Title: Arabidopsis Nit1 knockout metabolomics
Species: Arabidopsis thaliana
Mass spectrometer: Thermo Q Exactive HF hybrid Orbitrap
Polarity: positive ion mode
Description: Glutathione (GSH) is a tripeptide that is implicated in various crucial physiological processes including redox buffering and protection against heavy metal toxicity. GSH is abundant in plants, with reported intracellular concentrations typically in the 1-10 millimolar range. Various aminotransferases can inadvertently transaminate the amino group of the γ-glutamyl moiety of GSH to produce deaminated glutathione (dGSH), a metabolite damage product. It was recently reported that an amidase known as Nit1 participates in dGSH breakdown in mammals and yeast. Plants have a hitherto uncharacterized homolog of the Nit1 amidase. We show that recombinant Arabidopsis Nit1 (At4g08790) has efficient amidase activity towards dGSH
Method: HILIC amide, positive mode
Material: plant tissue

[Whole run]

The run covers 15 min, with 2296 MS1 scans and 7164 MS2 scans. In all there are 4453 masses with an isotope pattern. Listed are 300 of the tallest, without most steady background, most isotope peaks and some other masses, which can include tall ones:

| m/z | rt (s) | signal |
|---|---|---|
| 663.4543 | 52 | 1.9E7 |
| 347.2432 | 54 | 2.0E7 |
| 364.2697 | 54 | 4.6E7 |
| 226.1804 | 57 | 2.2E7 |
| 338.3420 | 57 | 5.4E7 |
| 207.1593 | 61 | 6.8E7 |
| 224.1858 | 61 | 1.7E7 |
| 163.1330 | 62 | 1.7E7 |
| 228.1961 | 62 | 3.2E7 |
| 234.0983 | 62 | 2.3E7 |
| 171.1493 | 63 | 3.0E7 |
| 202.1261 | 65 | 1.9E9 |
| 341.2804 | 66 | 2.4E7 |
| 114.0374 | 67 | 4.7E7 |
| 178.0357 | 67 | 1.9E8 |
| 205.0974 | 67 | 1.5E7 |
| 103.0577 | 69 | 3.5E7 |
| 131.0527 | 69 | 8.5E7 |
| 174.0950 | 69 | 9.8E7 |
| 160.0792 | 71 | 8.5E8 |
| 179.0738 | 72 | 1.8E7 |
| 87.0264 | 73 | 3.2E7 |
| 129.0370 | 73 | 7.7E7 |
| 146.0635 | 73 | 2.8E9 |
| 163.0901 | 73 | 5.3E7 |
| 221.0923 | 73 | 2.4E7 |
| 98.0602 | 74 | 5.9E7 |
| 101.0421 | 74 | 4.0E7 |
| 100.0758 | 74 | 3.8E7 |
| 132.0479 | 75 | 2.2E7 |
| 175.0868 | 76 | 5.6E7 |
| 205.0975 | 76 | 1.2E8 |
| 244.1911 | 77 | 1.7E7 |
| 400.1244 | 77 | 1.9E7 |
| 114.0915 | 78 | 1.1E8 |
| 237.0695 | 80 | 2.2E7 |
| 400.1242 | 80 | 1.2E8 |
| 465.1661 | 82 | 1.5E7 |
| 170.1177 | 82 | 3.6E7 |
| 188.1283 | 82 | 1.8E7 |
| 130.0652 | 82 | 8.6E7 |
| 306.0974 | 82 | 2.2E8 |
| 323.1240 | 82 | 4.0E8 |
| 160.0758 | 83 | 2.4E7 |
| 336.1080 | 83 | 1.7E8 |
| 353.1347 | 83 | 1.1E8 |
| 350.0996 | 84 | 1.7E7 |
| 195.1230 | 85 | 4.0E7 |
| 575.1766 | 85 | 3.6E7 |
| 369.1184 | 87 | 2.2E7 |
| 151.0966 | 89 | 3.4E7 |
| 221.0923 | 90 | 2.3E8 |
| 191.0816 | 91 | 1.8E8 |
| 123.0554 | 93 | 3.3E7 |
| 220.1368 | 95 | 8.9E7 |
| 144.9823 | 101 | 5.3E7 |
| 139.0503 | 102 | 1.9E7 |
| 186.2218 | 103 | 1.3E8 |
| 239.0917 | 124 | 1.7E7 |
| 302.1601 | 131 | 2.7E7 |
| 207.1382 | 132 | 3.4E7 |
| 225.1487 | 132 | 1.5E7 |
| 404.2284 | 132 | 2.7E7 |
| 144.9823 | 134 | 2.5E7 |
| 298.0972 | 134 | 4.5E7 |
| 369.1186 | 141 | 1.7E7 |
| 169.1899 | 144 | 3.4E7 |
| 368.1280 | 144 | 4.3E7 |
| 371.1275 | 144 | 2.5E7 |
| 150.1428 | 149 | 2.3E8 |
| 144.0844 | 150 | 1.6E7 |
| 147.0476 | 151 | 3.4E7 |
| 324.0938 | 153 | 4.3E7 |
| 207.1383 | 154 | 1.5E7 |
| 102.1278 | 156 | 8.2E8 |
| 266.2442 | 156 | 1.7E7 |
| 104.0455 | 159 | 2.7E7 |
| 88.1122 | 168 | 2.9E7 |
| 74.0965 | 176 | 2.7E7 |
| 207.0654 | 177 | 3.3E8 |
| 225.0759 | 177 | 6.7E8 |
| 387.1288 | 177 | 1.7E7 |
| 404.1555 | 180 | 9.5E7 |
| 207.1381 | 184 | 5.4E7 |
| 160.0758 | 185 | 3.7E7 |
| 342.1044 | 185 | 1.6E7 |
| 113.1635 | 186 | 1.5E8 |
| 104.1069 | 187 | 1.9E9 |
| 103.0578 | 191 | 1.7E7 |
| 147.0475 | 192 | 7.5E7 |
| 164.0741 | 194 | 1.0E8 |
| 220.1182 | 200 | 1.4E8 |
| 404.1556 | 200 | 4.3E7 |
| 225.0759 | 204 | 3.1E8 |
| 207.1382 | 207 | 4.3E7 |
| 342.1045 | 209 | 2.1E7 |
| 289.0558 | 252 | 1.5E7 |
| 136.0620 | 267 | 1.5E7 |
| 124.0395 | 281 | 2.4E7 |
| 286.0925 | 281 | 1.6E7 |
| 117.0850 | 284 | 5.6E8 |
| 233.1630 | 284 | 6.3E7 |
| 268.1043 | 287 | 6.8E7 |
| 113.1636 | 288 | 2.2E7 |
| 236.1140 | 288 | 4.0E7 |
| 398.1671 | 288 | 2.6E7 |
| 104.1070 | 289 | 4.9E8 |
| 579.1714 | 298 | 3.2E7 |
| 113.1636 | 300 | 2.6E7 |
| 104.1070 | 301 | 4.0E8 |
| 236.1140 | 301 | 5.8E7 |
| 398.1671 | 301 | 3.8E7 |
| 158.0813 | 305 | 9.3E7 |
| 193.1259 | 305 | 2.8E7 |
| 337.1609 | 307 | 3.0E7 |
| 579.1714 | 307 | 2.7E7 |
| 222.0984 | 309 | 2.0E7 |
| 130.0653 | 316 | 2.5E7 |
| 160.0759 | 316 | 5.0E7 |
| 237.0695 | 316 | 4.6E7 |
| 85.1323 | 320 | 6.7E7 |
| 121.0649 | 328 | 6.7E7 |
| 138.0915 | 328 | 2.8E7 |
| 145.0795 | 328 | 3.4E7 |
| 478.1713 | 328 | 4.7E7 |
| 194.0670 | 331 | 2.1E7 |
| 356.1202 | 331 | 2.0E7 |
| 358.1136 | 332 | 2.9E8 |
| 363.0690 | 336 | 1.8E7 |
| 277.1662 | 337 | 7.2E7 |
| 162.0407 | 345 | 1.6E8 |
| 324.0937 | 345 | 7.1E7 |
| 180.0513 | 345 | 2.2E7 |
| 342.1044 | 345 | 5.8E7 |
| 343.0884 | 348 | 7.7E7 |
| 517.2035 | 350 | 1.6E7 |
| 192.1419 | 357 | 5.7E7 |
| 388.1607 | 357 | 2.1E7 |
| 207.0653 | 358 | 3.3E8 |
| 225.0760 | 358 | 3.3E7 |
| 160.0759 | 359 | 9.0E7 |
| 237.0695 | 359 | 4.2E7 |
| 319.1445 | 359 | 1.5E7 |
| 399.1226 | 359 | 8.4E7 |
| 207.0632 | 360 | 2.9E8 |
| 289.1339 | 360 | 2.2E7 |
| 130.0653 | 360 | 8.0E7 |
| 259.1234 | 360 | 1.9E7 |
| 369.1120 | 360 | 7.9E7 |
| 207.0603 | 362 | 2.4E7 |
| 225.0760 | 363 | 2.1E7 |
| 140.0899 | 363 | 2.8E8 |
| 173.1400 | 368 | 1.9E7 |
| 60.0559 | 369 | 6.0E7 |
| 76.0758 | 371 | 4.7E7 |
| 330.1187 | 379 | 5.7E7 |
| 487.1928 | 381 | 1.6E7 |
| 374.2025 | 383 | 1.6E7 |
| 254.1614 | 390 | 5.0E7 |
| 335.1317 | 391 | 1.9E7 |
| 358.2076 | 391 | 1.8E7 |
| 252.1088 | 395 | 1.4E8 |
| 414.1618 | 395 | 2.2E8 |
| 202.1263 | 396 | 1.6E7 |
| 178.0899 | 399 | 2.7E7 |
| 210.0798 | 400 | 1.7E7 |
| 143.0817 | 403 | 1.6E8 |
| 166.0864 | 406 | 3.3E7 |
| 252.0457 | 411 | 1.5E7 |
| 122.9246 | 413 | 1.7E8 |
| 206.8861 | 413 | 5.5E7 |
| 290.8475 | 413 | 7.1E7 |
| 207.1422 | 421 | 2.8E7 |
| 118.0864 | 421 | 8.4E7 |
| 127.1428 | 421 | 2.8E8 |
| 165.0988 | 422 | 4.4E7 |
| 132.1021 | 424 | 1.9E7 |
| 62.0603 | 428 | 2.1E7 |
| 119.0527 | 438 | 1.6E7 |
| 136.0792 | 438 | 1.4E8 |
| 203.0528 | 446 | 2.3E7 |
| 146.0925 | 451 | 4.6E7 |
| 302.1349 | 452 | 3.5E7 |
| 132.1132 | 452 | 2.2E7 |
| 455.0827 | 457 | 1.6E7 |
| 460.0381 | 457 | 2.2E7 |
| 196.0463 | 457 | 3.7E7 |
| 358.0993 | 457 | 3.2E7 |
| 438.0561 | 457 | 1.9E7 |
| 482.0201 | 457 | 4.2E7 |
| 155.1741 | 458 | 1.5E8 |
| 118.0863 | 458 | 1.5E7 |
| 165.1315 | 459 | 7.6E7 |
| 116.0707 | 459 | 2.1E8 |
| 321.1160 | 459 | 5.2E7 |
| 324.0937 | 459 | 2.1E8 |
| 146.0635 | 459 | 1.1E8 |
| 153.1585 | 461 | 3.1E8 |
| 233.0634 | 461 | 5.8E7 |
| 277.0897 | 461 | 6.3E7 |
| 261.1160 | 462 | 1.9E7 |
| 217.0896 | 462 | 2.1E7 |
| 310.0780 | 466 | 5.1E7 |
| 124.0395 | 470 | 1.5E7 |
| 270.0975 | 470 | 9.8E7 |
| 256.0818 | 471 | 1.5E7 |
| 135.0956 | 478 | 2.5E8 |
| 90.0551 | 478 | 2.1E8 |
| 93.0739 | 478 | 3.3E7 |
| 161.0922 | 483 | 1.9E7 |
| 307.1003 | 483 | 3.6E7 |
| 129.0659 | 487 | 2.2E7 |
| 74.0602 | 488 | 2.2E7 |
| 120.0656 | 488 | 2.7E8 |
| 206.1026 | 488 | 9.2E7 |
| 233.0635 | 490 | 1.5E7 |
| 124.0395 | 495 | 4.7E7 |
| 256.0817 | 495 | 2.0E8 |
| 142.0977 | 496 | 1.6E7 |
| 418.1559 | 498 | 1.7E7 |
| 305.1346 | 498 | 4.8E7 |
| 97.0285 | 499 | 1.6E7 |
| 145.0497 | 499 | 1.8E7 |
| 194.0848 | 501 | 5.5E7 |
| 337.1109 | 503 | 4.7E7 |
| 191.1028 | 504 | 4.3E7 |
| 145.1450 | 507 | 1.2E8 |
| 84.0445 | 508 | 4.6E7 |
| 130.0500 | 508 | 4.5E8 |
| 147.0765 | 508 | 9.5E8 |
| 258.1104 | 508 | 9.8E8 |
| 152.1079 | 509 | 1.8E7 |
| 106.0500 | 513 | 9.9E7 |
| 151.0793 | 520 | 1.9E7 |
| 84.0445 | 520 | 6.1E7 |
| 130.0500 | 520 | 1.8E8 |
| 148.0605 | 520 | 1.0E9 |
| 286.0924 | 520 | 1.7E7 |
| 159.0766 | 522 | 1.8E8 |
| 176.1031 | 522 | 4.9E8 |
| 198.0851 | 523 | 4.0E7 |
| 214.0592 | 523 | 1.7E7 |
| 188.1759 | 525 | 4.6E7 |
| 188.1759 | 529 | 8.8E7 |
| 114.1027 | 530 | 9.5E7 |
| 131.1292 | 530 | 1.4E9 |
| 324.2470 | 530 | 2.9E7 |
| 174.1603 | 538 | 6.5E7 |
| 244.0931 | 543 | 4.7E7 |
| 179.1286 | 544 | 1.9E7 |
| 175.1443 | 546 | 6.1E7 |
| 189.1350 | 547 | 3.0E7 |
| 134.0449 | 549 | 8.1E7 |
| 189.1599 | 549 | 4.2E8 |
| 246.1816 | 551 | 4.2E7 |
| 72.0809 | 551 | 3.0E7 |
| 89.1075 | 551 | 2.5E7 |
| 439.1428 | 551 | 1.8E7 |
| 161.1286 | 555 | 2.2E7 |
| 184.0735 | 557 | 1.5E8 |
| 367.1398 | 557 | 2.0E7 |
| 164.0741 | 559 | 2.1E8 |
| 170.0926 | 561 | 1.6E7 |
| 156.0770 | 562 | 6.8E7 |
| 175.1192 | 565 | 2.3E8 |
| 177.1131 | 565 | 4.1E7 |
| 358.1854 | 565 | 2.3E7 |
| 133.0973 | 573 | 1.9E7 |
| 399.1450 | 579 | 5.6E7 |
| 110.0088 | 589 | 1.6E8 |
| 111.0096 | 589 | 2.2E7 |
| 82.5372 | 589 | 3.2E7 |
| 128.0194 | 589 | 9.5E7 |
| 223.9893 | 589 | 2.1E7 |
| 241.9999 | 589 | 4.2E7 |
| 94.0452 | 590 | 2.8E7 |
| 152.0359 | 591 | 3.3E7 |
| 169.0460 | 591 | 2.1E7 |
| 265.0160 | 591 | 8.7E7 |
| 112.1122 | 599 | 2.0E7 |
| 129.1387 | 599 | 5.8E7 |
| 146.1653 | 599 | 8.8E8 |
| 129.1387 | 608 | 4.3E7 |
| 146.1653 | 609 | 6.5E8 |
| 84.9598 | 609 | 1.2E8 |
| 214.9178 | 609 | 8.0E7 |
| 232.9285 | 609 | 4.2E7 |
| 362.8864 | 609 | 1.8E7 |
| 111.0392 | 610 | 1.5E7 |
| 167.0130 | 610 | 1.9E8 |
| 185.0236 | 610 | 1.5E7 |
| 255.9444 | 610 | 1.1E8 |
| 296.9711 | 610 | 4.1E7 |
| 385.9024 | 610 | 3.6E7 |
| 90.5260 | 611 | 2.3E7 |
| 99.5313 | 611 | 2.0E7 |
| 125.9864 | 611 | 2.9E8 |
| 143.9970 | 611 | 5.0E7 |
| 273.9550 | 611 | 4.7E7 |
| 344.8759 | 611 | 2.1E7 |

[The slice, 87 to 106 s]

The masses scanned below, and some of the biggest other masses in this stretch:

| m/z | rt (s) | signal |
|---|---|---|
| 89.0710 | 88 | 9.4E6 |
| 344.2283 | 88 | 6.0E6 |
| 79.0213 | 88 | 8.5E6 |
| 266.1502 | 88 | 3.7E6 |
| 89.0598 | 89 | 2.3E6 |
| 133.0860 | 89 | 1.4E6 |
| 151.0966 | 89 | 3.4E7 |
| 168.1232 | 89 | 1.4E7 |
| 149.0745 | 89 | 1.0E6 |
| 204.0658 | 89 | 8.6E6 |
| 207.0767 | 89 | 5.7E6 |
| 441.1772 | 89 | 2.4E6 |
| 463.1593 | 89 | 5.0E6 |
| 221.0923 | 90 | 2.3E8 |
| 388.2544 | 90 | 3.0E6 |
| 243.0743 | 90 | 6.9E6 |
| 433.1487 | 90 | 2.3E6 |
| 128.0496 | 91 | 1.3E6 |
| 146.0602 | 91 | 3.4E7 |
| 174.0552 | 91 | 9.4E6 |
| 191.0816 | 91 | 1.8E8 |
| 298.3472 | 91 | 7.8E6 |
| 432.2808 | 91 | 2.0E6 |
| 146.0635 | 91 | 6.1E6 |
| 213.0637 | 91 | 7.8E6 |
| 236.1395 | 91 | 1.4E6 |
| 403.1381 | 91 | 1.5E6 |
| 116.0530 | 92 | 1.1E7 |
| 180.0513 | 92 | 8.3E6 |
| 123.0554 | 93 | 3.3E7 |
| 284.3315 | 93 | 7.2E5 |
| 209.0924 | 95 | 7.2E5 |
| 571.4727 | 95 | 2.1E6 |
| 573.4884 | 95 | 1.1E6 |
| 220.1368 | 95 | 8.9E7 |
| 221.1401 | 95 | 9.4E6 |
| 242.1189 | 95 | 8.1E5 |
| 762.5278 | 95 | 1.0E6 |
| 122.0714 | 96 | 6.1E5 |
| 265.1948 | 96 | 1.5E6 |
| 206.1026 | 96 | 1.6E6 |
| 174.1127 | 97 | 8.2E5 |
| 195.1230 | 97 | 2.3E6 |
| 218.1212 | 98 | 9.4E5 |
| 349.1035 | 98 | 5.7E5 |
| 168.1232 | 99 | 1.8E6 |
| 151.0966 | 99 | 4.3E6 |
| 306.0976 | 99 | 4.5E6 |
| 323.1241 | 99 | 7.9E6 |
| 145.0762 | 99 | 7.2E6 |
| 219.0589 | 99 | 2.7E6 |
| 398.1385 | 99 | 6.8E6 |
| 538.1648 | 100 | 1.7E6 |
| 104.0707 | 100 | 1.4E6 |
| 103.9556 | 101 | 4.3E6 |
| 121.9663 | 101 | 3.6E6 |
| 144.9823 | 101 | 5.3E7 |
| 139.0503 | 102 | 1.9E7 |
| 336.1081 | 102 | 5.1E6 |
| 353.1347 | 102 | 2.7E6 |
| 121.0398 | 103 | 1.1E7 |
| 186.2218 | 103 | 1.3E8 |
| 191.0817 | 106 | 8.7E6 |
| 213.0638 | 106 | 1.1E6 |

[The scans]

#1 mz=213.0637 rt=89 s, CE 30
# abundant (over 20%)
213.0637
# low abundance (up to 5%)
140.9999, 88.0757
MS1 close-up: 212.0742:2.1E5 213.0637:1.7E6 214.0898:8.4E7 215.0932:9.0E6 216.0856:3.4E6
The ion is C10H10N2NaO2+. This ion alone may not settle the call.

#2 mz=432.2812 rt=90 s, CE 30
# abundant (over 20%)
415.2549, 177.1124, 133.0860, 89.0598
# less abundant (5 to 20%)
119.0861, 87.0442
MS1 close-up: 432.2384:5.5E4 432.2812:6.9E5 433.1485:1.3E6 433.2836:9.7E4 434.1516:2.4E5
Likely Nonaethylene glycol, OCCOCCOCCOCCOCCOCCOCCOCCOCCO (C18H38O10, [M+NH4]+). Estimated probability 0.88. Likely class: Organooxygen compounds.
Annotated peaks:
415.2549 = C18H39O10+ loss of NH3
177.1124 = C8H17O4+ (*CCOCCOCCOCCO)
133.0860 = C6H13O3+ (*CCOCCOCCO)
119.0861 = C9H11+
89.0598 = C4H9O2+ (*CCOCCO)
87.0442 = C4H7O2+
Structure candidates for C18H38O10 [M+NH4]+, most likely first:
Nonaethylene glycol, OCCOCCOCCOCCOCCOCCOCCOCCOCCO 88%
something else 12%

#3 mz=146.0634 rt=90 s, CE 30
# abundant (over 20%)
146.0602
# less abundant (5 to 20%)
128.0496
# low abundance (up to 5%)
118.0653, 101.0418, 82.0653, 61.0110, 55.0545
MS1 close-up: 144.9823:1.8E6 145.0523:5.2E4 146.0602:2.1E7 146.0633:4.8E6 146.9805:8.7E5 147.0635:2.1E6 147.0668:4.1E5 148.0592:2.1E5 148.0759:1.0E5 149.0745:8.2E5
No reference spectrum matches. No confident formula. Small ions: 82.0653 C5H8N+, 55.0545 C4H7+. The spectrum may be mixed.

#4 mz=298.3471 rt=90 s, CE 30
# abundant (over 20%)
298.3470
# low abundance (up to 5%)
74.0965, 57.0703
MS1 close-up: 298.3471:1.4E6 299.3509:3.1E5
The ion is C20H44N+. Estimated probability 1.00. Likely class: Organonitrogen compounds.
Annotated peaks:
298.3470 = C20H44N+ precursor
74.0965 = C4H12N+
57.0703 = C4H9+

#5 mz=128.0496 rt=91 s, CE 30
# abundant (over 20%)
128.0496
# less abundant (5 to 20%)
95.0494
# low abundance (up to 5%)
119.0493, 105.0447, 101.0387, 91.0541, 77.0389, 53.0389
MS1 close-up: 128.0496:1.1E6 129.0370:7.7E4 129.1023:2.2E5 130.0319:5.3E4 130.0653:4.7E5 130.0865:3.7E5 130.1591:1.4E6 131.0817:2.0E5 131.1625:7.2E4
The ion is C9H6N+. May be an in-source fragment.

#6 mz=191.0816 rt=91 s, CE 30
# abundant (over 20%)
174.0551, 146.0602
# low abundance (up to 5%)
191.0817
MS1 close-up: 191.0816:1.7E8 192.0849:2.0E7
Appears at about the same time as scan 1, and the two masses fit one molecule, C10H10N2O2, as [M+Na]+ there and [M+H]+ here. So this ion is probably C10H11N2O2+.
Annotated peaks:
191.0817 = C10H11N2O2+ precursor
174.0551 = C10H8NO2+ loss of NH3
146.0602 = C9H8NO+ loss of CH3NO

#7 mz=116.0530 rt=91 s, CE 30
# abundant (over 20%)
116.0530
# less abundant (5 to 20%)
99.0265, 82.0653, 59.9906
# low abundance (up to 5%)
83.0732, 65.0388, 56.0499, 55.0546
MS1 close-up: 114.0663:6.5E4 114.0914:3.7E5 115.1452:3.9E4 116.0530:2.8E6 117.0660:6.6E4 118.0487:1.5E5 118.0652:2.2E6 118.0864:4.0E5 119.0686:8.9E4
The ion is C5H10NS+. Estimated probability 1.00.
Annotated peaks:
116.0530 = C5H10NS+ precursor
99.0265 = C5H7S+ loss of NH3
82.0653 = C5H8N+ loss of H2S
65.0388 = C5H5+
59.9906 = CH2NS+ loss of C4H8
56.0499 = C3H6N+ loss of C2H4S
55.0546 = C4H7+ loss of CH3NS

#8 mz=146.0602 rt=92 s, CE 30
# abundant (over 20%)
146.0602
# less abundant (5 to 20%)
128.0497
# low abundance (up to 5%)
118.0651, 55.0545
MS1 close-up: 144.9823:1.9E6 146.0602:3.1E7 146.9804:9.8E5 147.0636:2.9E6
The ion is C9H8NO+. Estimated probability 1.00.
Annotated peaks:
146.0602 = C9H8NO+ precursor
128.0497 = C9H6N+ loss of H2O
118.0651 = C8H8N+ loss of CO

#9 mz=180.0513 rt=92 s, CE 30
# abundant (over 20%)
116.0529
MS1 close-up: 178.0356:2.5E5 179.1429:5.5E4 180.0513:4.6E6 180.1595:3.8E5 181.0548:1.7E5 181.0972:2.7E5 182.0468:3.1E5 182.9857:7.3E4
C6H14NOS2+; most likely C6H13NOS2 as [M+H]+. No structure assigned. Estimated probability 0.99.
Annotated peaks:
116.0529 = C5H10NS+ loss of CH4OS

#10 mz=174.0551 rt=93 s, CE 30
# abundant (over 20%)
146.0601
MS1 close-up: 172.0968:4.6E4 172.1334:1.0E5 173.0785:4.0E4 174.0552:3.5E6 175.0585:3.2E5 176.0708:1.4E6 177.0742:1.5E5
The ion is C10H8NO2+. Estimated probability 1.00.
Annotated peaks:
146.0601 = C9H8NO+ loss of CO

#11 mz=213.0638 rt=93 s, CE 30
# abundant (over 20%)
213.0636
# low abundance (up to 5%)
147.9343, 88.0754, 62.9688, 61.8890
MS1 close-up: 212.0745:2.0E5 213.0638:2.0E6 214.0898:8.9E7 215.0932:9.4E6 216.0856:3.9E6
The ion is C10H10N2NaO2+. This ion alone may not settle the call.

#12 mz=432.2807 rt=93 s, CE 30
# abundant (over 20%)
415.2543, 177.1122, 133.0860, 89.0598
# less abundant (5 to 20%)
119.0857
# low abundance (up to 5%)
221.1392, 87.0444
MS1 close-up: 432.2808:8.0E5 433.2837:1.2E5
Likely Nonaethylene glycol, OCCOCCOCCOCCOCCOCCOCCOCCOCCO (C18H38O10, [M+NH4]+). Estimated probability 0.88.
Annotated peaks:
415.2543 = C18H39O10+ loss of NH3
221.1392 = C10H21O5+ (*CCOCCOCCOCCOCCO)
177.1122 = C8H17O4+ (*CCOCCOCCOCCO)
133.0860 = C6H13O3+ (*CCOCCOCCO)
119.0857 = C9H11+
89.0598 = C4H9O2+ (*CCOCCO)
87.0444 = C4H7O2+
Structure candidates for C18H38O10 [M+NH4]+, most likely first:
Nonaethylene glycol, OCCOCCOCCOCCOCCOCCOCCOCCOCCO 88%
something else 12%

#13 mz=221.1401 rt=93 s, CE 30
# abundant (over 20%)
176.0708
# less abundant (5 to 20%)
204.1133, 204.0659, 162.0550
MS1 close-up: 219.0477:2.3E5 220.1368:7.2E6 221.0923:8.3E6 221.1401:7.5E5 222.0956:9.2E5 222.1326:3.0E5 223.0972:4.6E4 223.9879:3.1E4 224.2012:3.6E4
The ion is C10H22NO2S+. The selected precursor is its M+1 isotope peak. The spectrum may be mixed.

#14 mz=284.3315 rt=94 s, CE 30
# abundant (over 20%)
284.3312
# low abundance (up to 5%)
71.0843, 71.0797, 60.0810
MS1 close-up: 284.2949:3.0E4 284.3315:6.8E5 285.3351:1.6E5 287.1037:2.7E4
[M]+ of C19H42N; probably cetrimonium, CCCCCCCCCCCCCCCC[N+](C)(C)C or a near isomer. Estimated probability 0.80.
Annotated peaks:
284.3312 = C19H42N+ precursor
60.0810 = C3H10N+

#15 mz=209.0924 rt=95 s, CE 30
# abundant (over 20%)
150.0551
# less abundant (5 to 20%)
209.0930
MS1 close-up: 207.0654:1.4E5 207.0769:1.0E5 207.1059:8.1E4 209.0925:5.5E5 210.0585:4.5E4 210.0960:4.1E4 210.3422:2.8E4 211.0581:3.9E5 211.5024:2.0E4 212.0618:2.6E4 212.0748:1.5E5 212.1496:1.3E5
Tentative composition C10H13N2O3+. Estimated probability 0.68.
Annotated peaks:
209.0930 = C10H13N2O3+ precursor
150.0551 = C8H8NO2+ loss of C2H5NO

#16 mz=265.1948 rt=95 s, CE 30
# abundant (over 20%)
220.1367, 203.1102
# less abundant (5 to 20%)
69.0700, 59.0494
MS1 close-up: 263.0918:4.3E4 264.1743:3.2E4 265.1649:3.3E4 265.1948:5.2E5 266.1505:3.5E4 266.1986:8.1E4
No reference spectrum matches. Ranked ion formulas (unconfirmed): C12H29N2O2S+ 0.24. Losses from the precursor: C2H7N to 220.1367. Small ions: 69.0700 C5H9+, 59.0494 C3H7O+.

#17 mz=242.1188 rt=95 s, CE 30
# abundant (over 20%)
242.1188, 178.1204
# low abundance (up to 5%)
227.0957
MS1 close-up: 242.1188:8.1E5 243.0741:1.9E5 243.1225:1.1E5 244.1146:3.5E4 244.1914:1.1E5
The ion is C10H21NNaO2S+. This ion alone may not settle the call. Estimated probability 0.92.
Annotated peaks:
242.1188 = C10H21NNaO2S+ precursor
178.1204 = C9H17NNaO+ loss of CH4OS

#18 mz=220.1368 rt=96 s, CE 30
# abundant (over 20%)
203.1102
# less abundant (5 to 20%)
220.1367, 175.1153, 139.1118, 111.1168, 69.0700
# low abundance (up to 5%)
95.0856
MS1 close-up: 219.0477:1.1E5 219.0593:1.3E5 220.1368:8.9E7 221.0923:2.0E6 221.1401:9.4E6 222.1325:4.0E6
The ion is C10H22NO2S+. Estimated probability 0.94.
Annotated peaks:
220.1367 = C10H22NO2S+ precursor
203.1102 = C10H19O2S+ loss of NH3
175.1153 = C9H19OS+ loss of CH3NO
139.1118 = C9H15O+
111.1168 = C8H15+
95.0856 = C7H11+
69.0700 = C5H9+

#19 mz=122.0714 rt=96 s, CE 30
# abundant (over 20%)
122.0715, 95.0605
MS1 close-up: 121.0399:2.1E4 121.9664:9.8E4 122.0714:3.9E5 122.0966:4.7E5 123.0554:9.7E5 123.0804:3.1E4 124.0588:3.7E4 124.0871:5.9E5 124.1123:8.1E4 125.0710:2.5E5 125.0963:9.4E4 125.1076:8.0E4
C6H8N3+; most likely C6H7N3 as [M+H]+. No structure assigned. Estimated probability 0.71. The spectrum may be mixed.
Annotated peaks:
122.0715 = C6H8N3+ precursor
95.0605 = C5H7N2+ loss of HCN

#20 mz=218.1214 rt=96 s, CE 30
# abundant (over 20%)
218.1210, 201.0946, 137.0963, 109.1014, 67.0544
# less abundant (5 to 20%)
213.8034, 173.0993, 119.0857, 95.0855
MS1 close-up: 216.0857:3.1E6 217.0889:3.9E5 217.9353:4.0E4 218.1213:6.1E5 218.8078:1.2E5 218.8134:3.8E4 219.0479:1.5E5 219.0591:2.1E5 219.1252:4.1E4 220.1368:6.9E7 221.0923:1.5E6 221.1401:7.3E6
The ion is C10H20NO2S+. Estimated probability 0.96.
Annotated peaks:
218.1210 = C10H20NO2S+ precursor
201.0946 = C10H17O2S+ loss of NH3
173.0993 = C9H17OS+ loss of CH3NO
137.0963 = C9H13O+
119.0857 = C9H11+
109.1014 = C8H13+
95.0855 = C7H11+
67.0544 = C5H7+

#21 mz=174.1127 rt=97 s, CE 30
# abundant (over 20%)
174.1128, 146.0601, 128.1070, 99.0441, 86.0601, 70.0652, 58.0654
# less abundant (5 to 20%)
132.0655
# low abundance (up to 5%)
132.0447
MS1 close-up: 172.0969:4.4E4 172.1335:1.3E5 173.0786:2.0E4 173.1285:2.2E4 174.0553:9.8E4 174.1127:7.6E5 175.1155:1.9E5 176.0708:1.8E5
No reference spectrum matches. No confident formula. Losses from the precursor: C3H6 to 132.0655, CH2O2 to 128.1070. Small ions: 132.0655 C5H10NO3+, 128.1070 C7H14NO+, 99.0441 C5H7O2+, 86.0601 C4H8NO+, 70.0652 C4H8N+, 58.0654 C3H8N+. Often a marker: 70.0652 (proline immonium); isomers are possible.

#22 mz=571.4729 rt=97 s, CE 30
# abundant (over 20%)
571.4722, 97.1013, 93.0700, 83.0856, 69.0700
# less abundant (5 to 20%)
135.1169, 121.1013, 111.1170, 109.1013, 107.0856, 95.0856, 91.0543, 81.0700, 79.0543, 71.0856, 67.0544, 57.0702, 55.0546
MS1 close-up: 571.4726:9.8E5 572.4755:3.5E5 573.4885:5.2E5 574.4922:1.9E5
The ion is C37H63O4+. Estimated probability 0.99.
Annotated peaks:
571.4722 = C37H63O4+ precursor
135.1169 = C10H15+
121.1013 = C9H13+
111.1170 = C8H15+
109.1013 = C8H13+
107.0856 = C8H11+
97.1013 = C7H13+
95.0856 = C7H11+
93.0700 = C7H9+
91.0543 = C7H7+
83.0856 = C6H11+
81.0700 = C6H9+
79.0543 = C6H7+
71.0856 = C5H11+
69.0700 = C5H9+
67.0544 = C5H7+
57.0702 = C4H9+
55.0546 = C4H7+

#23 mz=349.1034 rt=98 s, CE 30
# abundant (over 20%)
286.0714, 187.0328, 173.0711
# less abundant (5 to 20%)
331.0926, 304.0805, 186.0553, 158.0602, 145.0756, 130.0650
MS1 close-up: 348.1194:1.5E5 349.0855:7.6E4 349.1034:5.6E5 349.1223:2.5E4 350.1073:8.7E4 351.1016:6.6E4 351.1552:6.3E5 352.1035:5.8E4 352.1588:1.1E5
Tentative composition C16H17N2O7+. Estimated probability 0.71.
Annotated peaks:
331.0926 = C16H15N2O6+ loss of H2O
286.0714 = C15H12NO5+ loss of CH5NO2
186.0553 = C11H8NO2+
173.0711 = C10H9N2O+
158.0602 = C10H8NO+
145.0756 = C9H9N2+
130.0650 = C9H8N+

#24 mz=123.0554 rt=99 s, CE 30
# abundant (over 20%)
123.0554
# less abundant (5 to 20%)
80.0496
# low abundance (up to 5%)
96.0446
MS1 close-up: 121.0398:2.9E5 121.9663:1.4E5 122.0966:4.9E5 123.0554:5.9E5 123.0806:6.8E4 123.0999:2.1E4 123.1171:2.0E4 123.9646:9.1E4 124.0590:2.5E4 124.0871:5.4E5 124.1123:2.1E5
Nicotinamide, NC(=O)c1cccnc1; C6H6N2O, [M+H]+. No standard was run. Estimated probability 0.93.
Annotated peaks:
123.0554 = C6H7N2O+ precursor
96.0446 = C5H6NO+ loss of HCN
80.0496 = C5H6N+ loss of HNCO
Structure candidates for C6H6N2O [M+H]+, most likely first:
Nicotinamide, NC(=O)c1cccnc1 93%
Isonicotinamide, NC(=O)c1ccncc1 4%
something else 3%

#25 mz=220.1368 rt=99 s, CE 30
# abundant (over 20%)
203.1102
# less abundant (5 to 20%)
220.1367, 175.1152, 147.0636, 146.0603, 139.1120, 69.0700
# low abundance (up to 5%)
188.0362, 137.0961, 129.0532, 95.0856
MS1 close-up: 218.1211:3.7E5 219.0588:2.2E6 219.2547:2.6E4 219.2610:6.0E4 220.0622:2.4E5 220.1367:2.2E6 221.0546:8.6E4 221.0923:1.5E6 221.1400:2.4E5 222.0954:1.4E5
The ion is C10H22NO2S+. Estimated probability 0.94.
Annotated peaks:
220.1367 = C10H22NO2S+ precursor
203.1102 = C10H19O2S+ loss of NH3
175.1152 = C9H19OS+ loss of CH3NO
139.1120 = C9H15O+
137.0961 = C9H13O+
95.0856 = C7H11+
69.0700 = C5H9+

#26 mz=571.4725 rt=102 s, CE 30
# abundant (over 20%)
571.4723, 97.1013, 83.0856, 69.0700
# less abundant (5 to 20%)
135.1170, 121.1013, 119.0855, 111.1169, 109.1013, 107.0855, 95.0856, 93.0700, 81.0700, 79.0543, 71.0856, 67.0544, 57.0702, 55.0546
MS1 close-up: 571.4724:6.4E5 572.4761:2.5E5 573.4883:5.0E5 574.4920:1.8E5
The ion is C37H63O4+. Estimated probability 0.99.
Annotated peaks:
571.4723 = C37H63O4+ precursor
135.1170 = C10H15+
121.1013 = C9H13+
119.0855 = C9H11+
111.1169 = C8H15+
109.1013 = C8H13+
107.0855 = C8H11+
97.1013 = C7H13+
95.0856 = C7H11+
93.0700 = C7H9+
83.0856 = C6H11+
81.0700 = C6H9+
79.0543 = C6H7+
71.0856 = C5H11+
69.0700 = C5H9+
67.0544 = C5H7+
57.0702 = C4H9+
55.0546 = C4H7+

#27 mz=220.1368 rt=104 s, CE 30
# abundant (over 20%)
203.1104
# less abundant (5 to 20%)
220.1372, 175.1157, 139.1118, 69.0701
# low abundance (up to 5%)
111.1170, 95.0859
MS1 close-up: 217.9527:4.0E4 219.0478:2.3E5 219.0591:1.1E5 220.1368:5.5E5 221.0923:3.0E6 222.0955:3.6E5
The ion is C10H22NO2S+. Estimated probability 0.94.
Annotated peaks:
220.1372 = C10H22NO2S+ precursor
203.1104 = C10H19O2S+ loss of NH3
175.1157 = C9H19OS+ loss of CH3NO
139.1118 = C9H15O+
111.1170 = C8H15+
95.0859 = C7H11+
69.0701 = C5H9+

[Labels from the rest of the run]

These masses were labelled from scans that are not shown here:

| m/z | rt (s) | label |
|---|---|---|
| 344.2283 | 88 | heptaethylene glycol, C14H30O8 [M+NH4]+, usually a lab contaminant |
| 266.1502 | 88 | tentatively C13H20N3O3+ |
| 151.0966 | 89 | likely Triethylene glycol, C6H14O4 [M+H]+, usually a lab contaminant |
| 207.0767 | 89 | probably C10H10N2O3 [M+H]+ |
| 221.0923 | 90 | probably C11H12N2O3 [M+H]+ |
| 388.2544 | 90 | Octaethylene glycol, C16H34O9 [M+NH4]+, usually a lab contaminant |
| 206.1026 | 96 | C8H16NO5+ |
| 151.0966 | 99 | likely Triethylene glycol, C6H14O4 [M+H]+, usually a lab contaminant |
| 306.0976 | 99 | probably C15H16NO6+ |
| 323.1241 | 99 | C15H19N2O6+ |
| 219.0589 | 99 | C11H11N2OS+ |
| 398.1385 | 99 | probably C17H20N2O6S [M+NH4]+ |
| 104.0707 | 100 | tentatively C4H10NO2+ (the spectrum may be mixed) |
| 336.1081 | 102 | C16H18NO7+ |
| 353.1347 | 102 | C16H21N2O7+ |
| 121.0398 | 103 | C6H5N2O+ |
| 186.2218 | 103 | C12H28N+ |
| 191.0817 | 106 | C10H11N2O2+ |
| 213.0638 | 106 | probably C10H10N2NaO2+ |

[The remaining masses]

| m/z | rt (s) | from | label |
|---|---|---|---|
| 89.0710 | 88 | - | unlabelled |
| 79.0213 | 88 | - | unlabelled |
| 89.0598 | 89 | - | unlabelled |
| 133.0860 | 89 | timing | probably [M+H-H2O]+ of the molecule that gives 151.0966 (likely Triethylene glycol), usually a lab contaminant |
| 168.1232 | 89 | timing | probably [M+NH4]+ of the molecule that gives 151.0966 (likely Triethylene glycol), usually a lab contaminant |
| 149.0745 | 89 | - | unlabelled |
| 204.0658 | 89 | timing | probably [M+H-NH3]+ of the molecule that gives 221.0923 (C11H12N2O3) |
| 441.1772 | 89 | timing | probably [2M+H]+ of the molecule that gives 221.0923 (C11H12N2O3) |
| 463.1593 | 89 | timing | probably [2M+Na]+ of the molecule that gives 221.0923 (C11H12N2O3) |
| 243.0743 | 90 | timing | probably [M+Na]+ of the molecule that gives 221.0923 (C11H12N2O3) |
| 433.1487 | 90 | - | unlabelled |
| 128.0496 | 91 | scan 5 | probably C9H6N+ |
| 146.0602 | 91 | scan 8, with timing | C9H8NO+, probably an in-source fragment of the molecule that gives 191.0816 (C10H10N2O2) |
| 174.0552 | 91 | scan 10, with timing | probably [M+H-NH3]+ of the molecule that gives 191.0816 (C10H10N2O2) |
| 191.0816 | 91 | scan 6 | C10H11N2O2+, which with 213.0637, 403.1381, 174.0552 and 146.0602 fits [M+H]+ of C10H10N2O2 |
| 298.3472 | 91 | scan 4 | C20H44N+ |
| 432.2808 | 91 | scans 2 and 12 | likely Nonaethylene glycol, C18H38O10 [M+NH4]+, usually a lab contaminant |
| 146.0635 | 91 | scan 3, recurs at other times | unlabelled (perhaps background, or a peak's tail) |
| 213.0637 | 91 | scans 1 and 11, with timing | probably [M+Na]+ of the molecule that gives 191.0816 (C10H10N2O2) |
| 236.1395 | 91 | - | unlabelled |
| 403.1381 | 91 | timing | probably [2M+Na]+ of the molecule that gives 191.0816 (C10H10N2O2) |
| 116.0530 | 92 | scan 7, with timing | C5H10NS+, probably an in-source fragment of the molecule that gives 180.0513 (C6H13NOS2) |
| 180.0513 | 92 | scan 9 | probably C6H13NOS2 [M+H]+ |
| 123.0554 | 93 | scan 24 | Nicotinamide, C6H6N2O [M+H]+ |
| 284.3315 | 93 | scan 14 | likely cetrimonium or an isomer, C19H42N [M]+, usually a lab contaminant |
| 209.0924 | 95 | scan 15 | tentatively C10H13N2O3+ |
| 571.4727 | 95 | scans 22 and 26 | C37H63O4+ |
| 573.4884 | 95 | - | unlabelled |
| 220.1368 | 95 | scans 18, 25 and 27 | C10H22NO2S+ |
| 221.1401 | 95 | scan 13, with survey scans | probably an isotope peak of 220.1368 |
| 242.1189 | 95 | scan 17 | probably C10H21NNaO2S+ |
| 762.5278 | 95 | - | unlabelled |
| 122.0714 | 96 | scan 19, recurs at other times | probably C6H7N3 [M+H]+ (the spectrum may be mixed) (perhaps background, or a peak's tail) |
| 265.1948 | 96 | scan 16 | unlabelled |
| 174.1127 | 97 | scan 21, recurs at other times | unlabelled (perhaps background, or a peak's tail) |
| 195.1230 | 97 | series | probably an ethoxylated polymer, one of a series with steps of C2H4O |
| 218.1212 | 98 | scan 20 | C10H20NO2S+ |
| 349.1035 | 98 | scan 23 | tentatively C16H17N2O7+ |
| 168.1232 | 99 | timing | probably [M+NH4]+ of the molecule that gives 151.0966 (likely Triethylene glycol), usually a lab contaminant |
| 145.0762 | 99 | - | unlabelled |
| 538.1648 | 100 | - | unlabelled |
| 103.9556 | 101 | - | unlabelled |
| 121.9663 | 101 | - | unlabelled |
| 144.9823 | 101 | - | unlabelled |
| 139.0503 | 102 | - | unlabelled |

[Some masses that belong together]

- At 89 s, 3 masses probably come from one molecule, likely Triethylene glycol (C6H14O4), usually a lab contaminant: 151.0966 [M+H]+, 168.1232 [M+NH4]+ and 133.0860 [M+H-H2O]+.
- At 90 s, 5 masses probably come from one molecule, C11H12N2O3: 221.0923 [M+H]+, 243.0743 [M+Na]+, 441.1772 [2M+H]+, 463.1593 [2M+Na]+ and 204.0658 [M+H-NH3]+.
- At 91 s, 5 masses probably come from one molecule, C10H10N2O2: 191.0816 [M+H]+, 213.0637 [M+Na]+, 403.1381 [2M+Na]+, 174.0552 [M+H-NH3]+ and 146.0602 fragment.
- At 92 s, 2 masses probably come from one molecule, C6H13NOS2: 180.0513 [M+H]+ and 116.0530 fragment.
- At 99 s, 2 masses probably come from one molecule, likely Triethylene glycol (C6H14O4), usually a lab contaminant: 151.0966 [M+H]+ and 168.1232 [M+NH4]+.